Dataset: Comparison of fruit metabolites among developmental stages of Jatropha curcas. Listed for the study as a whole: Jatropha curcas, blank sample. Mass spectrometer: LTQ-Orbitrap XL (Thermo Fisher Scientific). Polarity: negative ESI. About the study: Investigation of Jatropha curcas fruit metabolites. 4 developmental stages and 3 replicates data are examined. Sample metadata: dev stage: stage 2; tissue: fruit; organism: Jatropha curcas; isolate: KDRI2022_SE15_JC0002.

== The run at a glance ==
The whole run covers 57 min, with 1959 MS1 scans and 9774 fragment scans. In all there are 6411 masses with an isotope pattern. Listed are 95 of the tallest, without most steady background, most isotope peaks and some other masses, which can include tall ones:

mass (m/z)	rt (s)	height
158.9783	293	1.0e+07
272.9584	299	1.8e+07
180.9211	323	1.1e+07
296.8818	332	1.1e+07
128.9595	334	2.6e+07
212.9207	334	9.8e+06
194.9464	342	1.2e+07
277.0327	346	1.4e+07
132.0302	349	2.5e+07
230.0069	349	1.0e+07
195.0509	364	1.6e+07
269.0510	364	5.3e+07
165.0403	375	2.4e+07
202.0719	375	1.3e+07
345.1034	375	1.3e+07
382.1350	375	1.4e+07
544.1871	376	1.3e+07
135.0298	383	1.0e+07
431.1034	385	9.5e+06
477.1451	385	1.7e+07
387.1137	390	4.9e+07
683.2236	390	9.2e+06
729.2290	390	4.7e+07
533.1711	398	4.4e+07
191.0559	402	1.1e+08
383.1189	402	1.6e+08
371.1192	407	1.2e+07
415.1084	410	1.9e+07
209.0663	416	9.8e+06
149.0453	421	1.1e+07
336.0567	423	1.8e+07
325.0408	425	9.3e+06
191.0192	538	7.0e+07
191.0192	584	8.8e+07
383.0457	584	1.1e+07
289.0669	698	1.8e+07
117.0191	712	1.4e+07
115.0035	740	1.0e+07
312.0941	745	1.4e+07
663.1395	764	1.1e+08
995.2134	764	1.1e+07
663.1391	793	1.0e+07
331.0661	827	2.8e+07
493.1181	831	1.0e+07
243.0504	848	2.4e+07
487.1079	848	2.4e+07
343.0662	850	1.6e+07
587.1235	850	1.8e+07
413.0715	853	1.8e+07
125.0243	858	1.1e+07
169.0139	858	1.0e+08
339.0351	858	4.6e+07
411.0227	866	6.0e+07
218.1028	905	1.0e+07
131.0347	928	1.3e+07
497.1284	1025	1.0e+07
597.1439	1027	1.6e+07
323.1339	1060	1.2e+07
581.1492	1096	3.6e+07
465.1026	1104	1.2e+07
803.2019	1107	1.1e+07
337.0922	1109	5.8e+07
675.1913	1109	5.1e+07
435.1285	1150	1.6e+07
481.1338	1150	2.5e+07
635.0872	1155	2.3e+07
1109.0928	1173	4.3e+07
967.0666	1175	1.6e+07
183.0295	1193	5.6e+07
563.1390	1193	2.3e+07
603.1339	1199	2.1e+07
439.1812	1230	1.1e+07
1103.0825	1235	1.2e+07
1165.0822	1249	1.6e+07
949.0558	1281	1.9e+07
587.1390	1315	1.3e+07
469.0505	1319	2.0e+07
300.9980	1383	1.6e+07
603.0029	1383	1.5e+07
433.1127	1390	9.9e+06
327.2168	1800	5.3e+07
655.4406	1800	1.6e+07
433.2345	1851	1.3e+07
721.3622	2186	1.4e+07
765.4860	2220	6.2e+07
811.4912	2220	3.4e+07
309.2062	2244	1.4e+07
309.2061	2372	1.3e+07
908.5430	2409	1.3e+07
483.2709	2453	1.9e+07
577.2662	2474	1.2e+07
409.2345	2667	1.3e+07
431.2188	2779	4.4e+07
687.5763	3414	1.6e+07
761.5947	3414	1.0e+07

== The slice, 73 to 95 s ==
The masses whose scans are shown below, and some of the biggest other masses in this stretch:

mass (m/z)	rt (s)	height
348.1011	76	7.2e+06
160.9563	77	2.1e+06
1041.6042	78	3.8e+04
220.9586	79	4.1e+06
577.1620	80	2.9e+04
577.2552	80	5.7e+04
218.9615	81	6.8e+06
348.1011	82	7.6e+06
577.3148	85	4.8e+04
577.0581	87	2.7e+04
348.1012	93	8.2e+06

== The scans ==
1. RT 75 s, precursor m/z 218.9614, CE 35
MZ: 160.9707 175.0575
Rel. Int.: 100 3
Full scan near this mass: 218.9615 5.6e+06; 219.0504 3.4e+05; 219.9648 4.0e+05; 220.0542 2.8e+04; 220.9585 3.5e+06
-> Composition C8H5Cl2O3-; not identified further. This scan alone may not settle the call. Some main peaks are unassigned, so the spectrum may be mixed.

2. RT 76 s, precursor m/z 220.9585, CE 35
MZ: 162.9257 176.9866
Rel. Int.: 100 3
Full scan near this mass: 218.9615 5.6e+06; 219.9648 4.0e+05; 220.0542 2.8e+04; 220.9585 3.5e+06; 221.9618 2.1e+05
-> Composition C8H5Cl2O3-; not identified further. The selected precursor is its M+2 isotope peak.

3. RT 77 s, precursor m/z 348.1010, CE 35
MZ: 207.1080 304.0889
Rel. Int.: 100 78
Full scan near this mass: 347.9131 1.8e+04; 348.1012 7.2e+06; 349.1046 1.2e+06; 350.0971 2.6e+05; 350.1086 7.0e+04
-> Tentative composition C16H18N3O4S-. This scan alone may not settle the call.

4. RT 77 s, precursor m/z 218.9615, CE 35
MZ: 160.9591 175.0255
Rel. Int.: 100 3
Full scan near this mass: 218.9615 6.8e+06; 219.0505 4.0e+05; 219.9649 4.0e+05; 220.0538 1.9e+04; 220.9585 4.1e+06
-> Composition C8H5Cl2O3-; not identified further. Some main peaks are unassigned, so the spectrum may be mixed.

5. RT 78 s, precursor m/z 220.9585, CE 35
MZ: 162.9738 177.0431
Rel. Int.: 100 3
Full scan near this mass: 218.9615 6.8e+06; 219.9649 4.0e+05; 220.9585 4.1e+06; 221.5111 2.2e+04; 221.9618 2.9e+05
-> Tentatively 2,4-Dichlorophenoxyacetic acid, O=C(O)COc1ccc(Cl)cc1Cl or a related isomer (C8H6Cl2O3, [M-H]-). The selected precursor is its M+2 isotope peak. Estimated probability 0.61.

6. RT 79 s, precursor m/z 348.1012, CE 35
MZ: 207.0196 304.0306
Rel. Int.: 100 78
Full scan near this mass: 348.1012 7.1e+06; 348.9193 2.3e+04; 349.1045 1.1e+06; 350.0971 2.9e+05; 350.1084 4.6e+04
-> Tentative composition C16H18N3O4S-. This scan alone may not settle the call. Some main peaks are unassigned, so the spectrum may be mixed.

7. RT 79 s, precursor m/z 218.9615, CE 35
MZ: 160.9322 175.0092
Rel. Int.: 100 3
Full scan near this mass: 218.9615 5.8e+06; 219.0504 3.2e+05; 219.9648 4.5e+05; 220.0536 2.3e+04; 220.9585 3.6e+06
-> Composition C8H5Cl2O3-; not identified further. This scan alone may not settle the call. Some main peaks are unassigned, so the spectrum may be mixed.

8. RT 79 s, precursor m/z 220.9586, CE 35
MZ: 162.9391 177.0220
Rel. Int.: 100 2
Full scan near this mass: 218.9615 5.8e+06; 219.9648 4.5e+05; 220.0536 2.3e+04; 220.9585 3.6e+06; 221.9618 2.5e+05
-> Tentative composition C8H5Cl2O3-. The selected precursor is its M+2 isotope peak.

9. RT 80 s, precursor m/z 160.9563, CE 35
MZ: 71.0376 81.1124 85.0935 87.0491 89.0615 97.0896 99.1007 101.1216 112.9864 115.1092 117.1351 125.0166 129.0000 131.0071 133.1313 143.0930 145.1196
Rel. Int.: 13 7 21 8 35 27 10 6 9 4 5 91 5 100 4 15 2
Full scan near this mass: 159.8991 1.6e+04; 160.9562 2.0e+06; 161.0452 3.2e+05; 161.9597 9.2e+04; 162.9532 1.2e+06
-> Tentative composition C6H3Cl2O-. This scan alone may not settle the call. Some main peaks are unassigned, so the spectrum may be mixed.

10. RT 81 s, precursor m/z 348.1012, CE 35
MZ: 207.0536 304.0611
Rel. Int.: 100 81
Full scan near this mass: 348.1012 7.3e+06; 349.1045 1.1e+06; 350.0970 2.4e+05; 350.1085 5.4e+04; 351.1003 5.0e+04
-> Tentatively Ampicillin, CC1(C)SC2C(NC(=O)C(N)c3ccccc3)C(=O)N2C1C(=O)O or a related isomer (C16H19N3O4S, [M-H]-). This scan alone may not settle the call. Estimated probability 0.56.

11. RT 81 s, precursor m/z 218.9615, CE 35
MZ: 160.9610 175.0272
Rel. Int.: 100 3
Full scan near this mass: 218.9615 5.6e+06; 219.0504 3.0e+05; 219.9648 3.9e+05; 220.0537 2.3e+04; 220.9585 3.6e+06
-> Composition C8H5Cl2O3-; not identified further. Some main peaks are unassigned, so the spectrum may be mixed.

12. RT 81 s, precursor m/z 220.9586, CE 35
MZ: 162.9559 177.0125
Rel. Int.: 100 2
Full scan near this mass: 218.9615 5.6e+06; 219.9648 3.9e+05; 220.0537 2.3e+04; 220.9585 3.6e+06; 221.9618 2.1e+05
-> Composition C8H5Cl2O3-; not identified further. The selected precursor is its M+2 isotope peak.

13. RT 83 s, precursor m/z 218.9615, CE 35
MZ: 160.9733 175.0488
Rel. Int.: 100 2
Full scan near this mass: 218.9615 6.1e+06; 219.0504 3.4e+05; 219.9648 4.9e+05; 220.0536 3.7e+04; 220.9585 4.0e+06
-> Tentative composition C8H5Cl2O3-. Some main peaks are unassigned, so the spectrum may be mixed.

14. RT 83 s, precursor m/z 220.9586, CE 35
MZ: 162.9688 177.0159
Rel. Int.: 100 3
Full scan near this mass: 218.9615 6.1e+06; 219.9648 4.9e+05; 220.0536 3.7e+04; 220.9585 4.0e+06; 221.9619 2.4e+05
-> Composition C8H5Cl2O3-; not identified further. The selected precursor is its M+2 isotope peak.

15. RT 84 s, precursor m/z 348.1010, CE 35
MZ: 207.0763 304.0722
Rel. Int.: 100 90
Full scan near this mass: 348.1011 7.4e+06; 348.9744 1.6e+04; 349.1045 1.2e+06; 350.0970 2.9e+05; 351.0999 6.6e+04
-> Tentatively Ampicillin, CC1(C)SC2C(NC(=O)C(N)c3ccccc3)C(=O)N2C1C(=O)O or a related isomer (C16H19N3O4S, [M-H]-). This scan alone may not settle the call. Estimated probability 0.54.
Peak assignments:
m/z 207.0763 C10H11N2O3-

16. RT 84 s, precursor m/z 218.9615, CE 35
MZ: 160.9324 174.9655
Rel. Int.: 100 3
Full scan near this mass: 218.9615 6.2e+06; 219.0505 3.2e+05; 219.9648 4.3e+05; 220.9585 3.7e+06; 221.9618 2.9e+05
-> Tentative composition C8H5Cl2O3-. Some main peaks are unassigned, so the spectrum may be mixed.

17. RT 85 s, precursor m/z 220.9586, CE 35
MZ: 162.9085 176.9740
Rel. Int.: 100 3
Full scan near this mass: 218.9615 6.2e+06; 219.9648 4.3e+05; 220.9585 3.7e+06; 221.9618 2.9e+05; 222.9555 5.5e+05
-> Composition C8H5Cl2O3-; not identified further. The selected precursor is its M+2 isotope peak.

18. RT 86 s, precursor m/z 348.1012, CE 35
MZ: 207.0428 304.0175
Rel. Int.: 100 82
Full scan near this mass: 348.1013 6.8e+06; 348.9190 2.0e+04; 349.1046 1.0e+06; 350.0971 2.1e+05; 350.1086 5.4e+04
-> Tentatively Ampicillin, CC1(C)SC2C(NC(=O)C(N)c3ccccc3)C(=O)N2C1C(=O)O or a related isomer (C16H19N3O4S, [M-H]-). This scan alone may not settle the call. Estimated probability 0.54.

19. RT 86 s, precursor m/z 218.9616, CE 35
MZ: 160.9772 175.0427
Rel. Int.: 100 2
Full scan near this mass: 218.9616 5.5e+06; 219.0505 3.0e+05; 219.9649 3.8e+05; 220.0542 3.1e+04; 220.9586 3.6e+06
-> Tentative composition C8H5Cl2O3-. Some main peaks are unassigned, so the spectrum may be mixed.

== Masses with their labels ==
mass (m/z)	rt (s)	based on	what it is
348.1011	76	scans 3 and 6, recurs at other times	tentatively C16H18N3O4S- (perhaps background, or a peak's tail)
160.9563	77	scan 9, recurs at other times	tentatively C6H3Cl2O- (the spectrum may be mixed) (perhaps background, or a peak's tail)
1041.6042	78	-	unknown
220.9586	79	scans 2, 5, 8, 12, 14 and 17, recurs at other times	perhaps an isotope peak of C8H5Cl2O3- (perhaps background, or a peak's tail)
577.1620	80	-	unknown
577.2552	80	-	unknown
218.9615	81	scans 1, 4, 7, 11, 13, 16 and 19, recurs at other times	probably C8H5Cl2O3- (the spectrum may be mixed) (perhaps background, or a peak's tail)
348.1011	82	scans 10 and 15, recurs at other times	tentatively Ampicillin or an isomer, C16H19N3O4S [M-H]- (perhaps background, or a peak's tail)
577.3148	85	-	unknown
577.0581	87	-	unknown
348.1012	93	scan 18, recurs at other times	tentatively Ampicillin or an isomer, C16H19N3O4S [M-H]- (perhaps background, or a peak's tail)